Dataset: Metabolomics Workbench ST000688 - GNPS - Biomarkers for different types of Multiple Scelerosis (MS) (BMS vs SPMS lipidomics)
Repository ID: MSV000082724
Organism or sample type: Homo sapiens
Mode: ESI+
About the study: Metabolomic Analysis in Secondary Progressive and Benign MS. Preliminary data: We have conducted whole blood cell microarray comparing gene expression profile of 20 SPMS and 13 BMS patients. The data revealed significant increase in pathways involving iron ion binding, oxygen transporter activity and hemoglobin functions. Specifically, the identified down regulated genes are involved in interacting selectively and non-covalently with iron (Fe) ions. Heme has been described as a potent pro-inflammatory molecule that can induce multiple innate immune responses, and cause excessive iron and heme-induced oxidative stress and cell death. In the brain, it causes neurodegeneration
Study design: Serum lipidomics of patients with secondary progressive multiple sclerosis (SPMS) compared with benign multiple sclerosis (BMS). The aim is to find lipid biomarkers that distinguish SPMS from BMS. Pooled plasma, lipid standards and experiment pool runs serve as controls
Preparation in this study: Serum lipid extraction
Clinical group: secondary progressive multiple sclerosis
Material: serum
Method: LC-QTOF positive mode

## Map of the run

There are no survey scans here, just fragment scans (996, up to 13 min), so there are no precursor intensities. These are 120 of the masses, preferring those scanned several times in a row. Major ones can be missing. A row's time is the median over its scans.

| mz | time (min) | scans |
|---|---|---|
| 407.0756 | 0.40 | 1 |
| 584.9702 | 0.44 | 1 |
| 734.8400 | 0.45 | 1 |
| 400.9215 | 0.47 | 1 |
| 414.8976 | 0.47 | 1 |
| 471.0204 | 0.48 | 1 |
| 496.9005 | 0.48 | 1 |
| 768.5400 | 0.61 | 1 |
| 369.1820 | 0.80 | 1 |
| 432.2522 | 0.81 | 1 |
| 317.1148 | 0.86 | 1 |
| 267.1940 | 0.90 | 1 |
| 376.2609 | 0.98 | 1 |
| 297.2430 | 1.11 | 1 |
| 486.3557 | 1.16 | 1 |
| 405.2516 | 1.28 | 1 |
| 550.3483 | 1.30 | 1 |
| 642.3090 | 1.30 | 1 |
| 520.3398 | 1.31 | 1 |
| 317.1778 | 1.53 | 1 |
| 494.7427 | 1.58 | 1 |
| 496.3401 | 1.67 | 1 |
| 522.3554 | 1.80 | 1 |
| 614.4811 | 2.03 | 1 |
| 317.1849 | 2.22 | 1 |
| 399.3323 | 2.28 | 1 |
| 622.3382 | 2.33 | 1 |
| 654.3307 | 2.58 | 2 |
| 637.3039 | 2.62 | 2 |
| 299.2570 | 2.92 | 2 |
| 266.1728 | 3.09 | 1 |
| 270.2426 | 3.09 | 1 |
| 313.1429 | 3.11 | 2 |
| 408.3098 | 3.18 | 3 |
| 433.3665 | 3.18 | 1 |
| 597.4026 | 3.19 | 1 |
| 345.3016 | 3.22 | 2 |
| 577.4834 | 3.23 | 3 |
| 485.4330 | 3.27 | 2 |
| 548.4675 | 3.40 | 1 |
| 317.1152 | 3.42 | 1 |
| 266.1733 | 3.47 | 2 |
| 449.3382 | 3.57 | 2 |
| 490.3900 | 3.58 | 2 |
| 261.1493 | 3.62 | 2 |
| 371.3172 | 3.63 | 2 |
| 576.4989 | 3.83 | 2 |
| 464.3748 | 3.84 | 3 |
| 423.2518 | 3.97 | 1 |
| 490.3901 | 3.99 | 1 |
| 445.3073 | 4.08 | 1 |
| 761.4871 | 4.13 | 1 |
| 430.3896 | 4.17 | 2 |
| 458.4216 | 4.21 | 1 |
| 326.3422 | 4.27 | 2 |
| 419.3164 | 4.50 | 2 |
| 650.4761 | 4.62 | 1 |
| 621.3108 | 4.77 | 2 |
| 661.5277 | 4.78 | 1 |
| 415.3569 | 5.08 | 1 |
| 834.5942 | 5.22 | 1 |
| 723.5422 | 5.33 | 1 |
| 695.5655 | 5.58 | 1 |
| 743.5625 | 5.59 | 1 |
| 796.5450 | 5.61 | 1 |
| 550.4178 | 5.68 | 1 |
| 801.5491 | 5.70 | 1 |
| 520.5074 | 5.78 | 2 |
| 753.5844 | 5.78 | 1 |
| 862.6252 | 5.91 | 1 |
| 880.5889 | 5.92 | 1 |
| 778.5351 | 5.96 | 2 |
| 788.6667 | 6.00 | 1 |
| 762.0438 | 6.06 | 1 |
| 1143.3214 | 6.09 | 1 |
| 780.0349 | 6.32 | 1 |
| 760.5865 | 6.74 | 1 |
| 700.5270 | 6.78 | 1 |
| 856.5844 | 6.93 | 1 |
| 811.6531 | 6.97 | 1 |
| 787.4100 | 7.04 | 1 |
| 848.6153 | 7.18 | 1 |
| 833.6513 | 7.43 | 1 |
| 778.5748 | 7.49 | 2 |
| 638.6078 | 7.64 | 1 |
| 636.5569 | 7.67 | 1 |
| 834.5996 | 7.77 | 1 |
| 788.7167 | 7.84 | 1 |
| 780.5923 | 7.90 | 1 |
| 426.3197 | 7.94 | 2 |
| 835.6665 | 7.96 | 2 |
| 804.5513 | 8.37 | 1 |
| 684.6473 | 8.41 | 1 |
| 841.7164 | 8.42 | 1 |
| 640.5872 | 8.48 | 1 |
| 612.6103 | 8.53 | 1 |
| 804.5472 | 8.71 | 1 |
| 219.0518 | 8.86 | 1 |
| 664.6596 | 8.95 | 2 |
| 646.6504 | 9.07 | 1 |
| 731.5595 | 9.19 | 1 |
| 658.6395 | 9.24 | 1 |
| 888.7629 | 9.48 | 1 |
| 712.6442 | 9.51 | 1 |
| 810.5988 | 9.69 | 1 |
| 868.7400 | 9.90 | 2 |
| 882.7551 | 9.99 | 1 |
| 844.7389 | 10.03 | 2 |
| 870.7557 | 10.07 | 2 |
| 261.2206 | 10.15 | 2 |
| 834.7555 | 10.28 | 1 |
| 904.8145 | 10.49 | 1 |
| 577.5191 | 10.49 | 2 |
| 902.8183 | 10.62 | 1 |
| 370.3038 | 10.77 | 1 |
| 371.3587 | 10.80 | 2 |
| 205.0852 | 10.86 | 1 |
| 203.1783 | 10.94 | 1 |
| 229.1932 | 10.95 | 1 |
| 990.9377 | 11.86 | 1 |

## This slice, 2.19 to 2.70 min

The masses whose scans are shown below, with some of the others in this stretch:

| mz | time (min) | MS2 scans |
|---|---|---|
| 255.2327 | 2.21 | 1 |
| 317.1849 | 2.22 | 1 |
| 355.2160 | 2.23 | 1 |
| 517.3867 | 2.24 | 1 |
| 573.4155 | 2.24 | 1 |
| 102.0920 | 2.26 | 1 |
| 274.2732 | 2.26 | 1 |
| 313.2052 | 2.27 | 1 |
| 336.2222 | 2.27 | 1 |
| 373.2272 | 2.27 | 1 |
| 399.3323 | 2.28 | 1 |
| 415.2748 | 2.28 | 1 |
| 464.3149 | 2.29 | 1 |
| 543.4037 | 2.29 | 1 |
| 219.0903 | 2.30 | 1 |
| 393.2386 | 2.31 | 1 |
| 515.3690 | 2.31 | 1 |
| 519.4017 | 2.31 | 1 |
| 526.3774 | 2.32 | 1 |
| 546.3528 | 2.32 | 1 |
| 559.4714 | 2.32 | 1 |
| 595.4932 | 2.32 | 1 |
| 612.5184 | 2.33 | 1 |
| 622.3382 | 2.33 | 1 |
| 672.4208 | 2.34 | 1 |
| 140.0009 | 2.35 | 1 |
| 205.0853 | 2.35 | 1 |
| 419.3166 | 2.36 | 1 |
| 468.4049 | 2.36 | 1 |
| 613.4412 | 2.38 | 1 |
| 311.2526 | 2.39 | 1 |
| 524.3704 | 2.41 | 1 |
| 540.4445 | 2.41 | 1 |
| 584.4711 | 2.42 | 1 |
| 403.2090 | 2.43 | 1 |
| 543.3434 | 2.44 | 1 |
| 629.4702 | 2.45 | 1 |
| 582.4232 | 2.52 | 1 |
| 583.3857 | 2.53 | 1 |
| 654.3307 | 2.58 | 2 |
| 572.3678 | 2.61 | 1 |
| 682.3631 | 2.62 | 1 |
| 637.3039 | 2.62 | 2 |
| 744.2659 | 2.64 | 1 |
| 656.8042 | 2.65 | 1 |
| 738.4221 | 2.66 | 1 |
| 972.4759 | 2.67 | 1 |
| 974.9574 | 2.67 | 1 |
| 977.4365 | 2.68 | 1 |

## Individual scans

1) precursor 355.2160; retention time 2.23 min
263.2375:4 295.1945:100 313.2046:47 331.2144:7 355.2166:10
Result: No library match. Tentative formulas, best first: C17H31N4O2S+, score 0.08. Losses from the precursor: C2H2O to 313.2046, C2H4O2 to 295.1945.

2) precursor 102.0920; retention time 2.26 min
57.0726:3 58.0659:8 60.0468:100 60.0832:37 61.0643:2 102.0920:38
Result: Best ion formula, uncertain: C5H12NO+.

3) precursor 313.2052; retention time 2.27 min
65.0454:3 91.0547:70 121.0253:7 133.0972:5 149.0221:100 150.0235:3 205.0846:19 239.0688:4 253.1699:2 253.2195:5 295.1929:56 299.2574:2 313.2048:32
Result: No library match. Formula: undetermined. Losses from the precursor: H2O to 295.1929. By mass alone: 91.0547 C7H7+.

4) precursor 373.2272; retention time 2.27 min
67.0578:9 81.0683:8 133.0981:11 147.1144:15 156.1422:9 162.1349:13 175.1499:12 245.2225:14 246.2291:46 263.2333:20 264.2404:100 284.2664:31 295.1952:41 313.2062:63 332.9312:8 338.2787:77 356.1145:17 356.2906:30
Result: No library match. Formula: undetermined. Losses from the precursor: C2H4O2 to 313.2062.

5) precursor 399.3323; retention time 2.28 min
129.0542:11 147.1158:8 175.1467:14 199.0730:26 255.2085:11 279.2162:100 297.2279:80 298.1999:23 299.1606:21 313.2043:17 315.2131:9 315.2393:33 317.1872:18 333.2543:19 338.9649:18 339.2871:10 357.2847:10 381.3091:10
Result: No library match. Formula: undetermined. By mass alone: 147.1158 C11H15+.

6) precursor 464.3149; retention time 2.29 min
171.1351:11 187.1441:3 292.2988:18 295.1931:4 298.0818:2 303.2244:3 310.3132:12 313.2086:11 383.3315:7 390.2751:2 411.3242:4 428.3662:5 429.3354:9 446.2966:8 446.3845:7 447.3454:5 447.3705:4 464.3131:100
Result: Best ion formula, uncertain: C23H47NO6P+. A better scan would help confirm this.

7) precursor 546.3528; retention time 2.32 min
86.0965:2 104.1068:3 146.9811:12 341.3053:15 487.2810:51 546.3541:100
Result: A weak lead: LPC 18:0, C26H54NO7P, [M+Na]+.
Annotated peaks: 104.1068: C5H14NO+ | 146.9811: C2H5NaO4P+ | 341.3053: C21H41O3+ | 487.2810: C23H45NaO7P+ loss of C3H9N | 546.3541: C26H54NNaO7P+ precursor

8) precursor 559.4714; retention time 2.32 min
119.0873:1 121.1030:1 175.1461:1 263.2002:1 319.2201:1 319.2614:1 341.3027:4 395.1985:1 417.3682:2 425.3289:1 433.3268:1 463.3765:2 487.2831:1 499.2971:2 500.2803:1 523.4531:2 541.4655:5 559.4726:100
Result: Best ion formula, uncertain: C36H63O4+.

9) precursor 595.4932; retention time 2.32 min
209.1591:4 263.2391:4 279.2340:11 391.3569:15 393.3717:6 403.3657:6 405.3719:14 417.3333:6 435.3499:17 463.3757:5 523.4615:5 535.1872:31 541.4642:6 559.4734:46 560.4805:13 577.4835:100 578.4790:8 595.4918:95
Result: Ion C36H67O6+, likely [M+H]+ of C36H66O6; structure open.
Annotated peaks: 391.3569: C26H47O2+ | 393.3717: C26H49O2+ | 405.3719: C27H49O2+ | 463.3757: C29H51O4+ | 541.4642: C36H61O3+ loss of 3 H2O | 559.4734: C36H63O4+ loss of 2 H2O | 560.4805: C36H64O4+• | 577.4835: C36H65O5+ loss of H2O | 595.4918: C36H67O6+ precursor

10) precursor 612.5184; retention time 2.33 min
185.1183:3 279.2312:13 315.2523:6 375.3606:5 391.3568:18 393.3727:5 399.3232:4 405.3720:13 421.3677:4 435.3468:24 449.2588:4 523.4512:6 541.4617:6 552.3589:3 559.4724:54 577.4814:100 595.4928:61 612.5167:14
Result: Appears at about the same time as scan 9, and together they fit one molecule, C36H66O6, as [M+H]+ there and [M+NH4]+ here. So this ion is probably C36H70NO6+.
Annotated peaks: 279.2312: C18H31O2+ | 315.2523: C18H35O4+ | 375.3606: C26H47O+ | 391.3568: C26H47O2+ | 393.3727: C26H49O2+ | 405.3720: C27H49O2+ | 523.4512: C36H59O2+ | 541.4617: C36H61O3+ | 559.4724: C36H63O4+ loss of 2 H2O + NH3 | 577.4814: C36H65O5+ loss of H2O + NH3 | 595.4928: C36H67O6+ loss of NH3 | 612.5167: C36H70NO6+ precursor

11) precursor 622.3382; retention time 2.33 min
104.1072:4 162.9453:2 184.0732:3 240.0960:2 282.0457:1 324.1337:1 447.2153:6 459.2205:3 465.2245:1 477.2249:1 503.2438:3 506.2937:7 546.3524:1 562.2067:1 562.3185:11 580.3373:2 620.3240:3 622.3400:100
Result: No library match. Formula: undetermined. Losses from the precursor: C2H4O2 to 562.3185. By mass alone: 104.1072 C5H14NO+.

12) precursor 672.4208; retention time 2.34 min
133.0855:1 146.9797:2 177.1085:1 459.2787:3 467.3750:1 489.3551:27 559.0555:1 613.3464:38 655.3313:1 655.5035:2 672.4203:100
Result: Best ion formula, uncertain: C33H64NNaO9P+.
Annotated peaks: 613.3464: C30H55NaO9P+ loss of C3H9N | 672.4203: C33H64NNaO9P+ precursor

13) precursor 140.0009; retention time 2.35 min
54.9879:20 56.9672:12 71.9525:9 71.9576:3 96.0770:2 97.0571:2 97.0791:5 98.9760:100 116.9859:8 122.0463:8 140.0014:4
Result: Likely inorganic or metal-containing ion.

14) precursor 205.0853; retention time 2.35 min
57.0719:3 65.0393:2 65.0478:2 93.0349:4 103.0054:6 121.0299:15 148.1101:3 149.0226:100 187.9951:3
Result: Likely Monobutyl phthalate, CCCCOC(=O)c1ccccc1C(=O)O or a close isomer (C12H14O4, [M+H-H2O]+).
Annotated peaks: 149.0226: C8H5O3+ loss of C4H8
Chance of each structure for C12H14O4 [M+H-H2O]+: 0.38 Monobutyl phthalate, CCCCOC(=O)c1ccccc1C(=O)O | 0.62 none of these

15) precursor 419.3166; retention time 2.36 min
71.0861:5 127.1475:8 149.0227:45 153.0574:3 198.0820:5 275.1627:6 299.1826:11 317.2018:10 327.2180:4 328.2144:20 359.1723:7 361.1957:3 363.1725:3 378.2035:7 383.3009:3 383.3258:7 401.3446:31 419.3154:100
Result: Ion formula C26H43O4+; adduct and structure open.

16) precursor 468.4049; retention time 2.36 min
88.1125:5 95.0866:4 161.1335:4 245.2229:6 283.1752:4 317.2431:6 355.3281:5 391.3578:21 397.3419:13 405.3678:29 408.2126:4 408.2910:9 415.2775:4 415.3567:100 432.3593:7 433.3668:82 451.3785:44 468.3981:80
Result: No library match. Tentative formulas, best first: C28H54NO4+, score 0.89. Assuming C28H54NO4+: assigned product ions: 451.3785 C28H51O4+, 433.3668 C28H49O3+, 415.3567 C28H47O2+, 391.3578 C26H47O2+. Losses from the precursor: NH3 to 451.3785, H2O + NH3 to 433.3668.

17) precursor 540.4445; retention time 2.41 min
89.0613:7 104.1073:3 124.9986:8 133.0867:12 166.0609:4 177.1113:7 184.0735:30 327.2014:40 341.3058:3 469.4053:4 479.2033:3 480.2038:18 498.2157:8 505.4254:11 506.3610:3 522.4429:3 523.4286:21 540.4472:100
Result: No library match. Formula: undetermined. By mass alone: 133.0867 C6H13O3+, 104.1073 C5H14NO+.

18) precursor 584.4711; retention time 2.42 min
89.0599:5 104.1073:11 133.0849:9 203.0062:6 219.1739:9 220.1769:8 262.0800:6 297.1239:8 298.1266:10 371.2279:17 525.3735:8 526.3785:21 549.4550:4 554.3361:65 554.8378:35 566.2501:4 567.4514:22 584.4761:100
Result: Ion C30H66NO9+, likely [M+NH4]+ of C30H62O9; structure open.

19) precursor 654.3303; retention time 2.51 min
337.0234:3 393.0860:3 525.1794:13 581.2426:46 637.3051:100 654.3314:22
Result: [M+NH4]+ of C33H50O8P2; best candidate, uncertain: CC(C)(C)c1ccc(OP2(=O)OCC3(CO2)COP(=O)(Oc2ccc(C(C)(C)C)cc2C(C)(C)C)OC3)c(C(C)(C)C)c1.
Annotated peaks: 525.1794: C25H35O8P2+ | 581.2426: C29H43O8P2+ loss of C4H11N | 637.3051: C33H51O8P2+ loss of NH3 | 654.3314: C33H54NO8P2+ precursor
Chance of each structure for C33H50O8P2 [M+NH4]+: 0.63 CC(C)(C)c1ccc(OP2(=O)OCC3(CO2)COP(=O)(Oc2ccc(C(C)(C)C)cc2C(C)(C)C)OC3)c(C(C)(C)C)c1 | 0.37 none of these

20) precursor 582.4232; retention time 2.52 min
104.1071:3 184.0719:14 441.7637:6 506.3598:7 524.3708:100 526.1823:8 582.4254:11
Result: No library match. Formula: undetermined.

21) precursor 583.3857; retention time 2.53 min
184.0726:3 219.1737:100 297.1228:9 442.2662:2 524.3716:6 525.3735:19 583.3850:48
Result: Best ion formula, uncertain: C33H51N4O5+.
Annotated peaks: 219.1737: C15H23O+ | 297.1228: C17H17N2O3+ | 583.3850: C33H51N4O5+ precursor
Chance of each structure for C33H47N3O5 [M+NH4]+: 0.46 CC(C)(C)c1cc(Cn2c(=O)[nH]c(=O)n(Cc3cc(C(C)(C)C)c(O)c(C(C)(C)C)c3)c2=O)cc(C(C)(C)C)c1O | 0.54 none of these

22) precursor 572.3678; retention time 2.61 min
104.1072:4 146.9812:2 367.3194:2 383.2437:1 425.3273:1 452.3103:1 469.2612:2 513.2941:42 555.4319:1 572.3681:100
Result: Ion C28H56NNaO7P+, likely [M+Na]+ of C28H56NO7P; structure open.
Annotated peaks: 104.1072: C5H14NO+ | 146.9812: C2H5NaO4P+ | 513.2941: C25H47NaO7P+ loss of C3H9N | 572.3681: C28H56NNaO7P+ precursor

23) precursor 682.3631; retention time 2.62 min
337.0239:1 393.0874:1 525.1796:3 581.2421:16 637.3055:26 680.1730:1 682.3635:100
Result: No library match. Tentative formulas, best first: C31H56NO15+, score 0.49. Losses from the precursor: C2H7N to 637.3055.

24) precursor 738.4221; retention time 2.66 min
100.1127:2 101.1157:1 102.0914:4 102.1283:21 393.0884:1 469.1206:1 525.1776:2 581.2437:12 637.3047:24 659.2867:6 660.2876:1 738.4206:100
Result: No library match. Formula: undetermined. By mass alone: 102.1283 C6H16N+, 102.0914 C5H12NO+, 100.1127 C6H14N+.

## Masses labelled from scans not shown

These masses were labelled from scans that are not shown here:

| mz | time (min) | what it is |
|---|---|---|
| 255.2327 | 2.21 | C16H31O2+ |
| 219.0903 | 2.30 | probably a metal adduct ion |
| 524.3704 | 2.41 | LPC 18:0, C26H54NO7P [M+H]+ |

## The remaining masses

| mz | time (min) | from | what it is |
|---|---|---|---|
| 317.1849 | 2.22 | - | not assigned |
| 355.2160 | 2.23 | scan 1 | not assigned |
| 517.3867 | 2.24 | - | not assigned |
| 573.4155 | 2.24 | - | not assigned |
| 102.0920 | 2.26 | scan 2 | tentatively C5H12NO+ |
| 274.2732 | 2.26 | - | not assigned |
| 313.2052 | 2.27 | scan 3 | not assigned |
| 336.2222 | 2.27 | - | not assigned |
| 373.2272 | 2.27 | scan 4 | not assigned |
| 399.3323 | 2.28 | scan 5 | not assigned |
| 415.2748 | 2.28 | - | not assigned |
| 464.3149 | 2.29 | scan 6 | tentatively C23H47NO6P+ |
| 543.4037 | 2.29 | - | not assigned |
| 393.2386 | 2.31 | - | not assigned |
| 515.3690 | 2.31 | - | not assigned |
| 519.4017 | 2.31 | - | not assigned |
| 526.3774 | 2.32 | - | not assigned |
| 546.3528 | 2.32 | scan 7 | tentatively LPC 18:0, C26H54NO7P [M+Na]+ |
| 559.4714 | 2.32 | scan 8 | tentatively C36H63O4+ |
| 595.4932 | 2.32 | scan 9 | probably C36H66O6 [M+H]+ |
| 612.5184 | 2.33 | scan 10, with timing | probably [M+NH4]+ of the molecule that gives 595.4932 (C36H66O6) |
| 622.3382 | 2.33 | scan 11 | not assigned |
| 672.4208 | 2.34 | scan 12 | tentatively C33H64NNaO9P+ |
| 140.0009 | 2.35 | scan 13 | probably an inorganic or metal-containing ion |
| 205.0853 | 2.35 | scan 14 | likely Monobutyl phthalate or an isomer, C12H14O4 [M+H-H2O]+, usually a lab contaminant |
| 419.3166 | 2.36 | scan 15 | probably C26H43O4+ |
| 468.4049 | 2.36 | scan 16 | not assigned |
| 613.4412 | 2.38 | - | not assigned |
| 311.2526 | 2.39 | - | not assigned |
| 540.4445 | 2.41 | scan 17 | not assigned |
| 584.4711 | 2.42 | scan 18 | probably C30H62O9 [M+NH4]+ |
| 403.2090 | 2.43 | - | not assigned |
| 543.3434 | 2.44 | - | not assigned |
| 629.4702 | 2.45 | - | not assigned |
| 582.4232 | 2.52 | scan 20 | not assigned |
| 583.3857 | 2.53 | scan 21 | tentatively C33H51N4O5+ |
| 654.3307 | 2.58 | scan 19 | tentatively CC(C)(C)c1ccc(OP2(=O)OCC3(CO2)COP(=O)(Oc2ccc(C(C)(C)C)cc2C(C)(C)C)OC3)c(C(C)(C)C)c1, C33H50O8P2 [M+NH4]+, usually a lab contaminant |
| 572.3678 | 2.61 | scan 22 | probably C28H56NO7P [M+Na]+ |
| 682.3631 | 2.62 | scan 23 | not assigned |
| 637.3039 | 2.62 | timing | probably [M+H]+ of the molecule that gives 654.3307 (C33H50O8P2), usually a lab contaminant |
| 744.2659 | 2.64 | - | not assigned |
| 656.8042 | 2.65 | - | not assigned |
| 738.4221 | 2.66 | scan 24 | not assigned |
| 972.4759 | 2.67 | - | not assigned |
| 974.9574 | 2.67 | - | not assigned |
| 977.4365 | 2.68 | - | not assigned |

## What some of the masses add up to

- At 2.32 min, 2 masses probably come from one molecule, C36H66O6: 595.4932 [M+H]+ and 612.5184 [M+NH4]+.
- At 2.58 min, 2 masses probably come from one molecule, tentatively CC(C)(C)c1ccc(OP2(=O)OCC3(CO2)COP(=O)(Oc2ccc(C(C)(C)C)cc2C(C)(C)C)OC3)c(C(C)(C)C)c1 (C33H50O8P2), usually a lab contaminant: 654.3307 [M+NH4]+ and 637.3039 [M+H]+.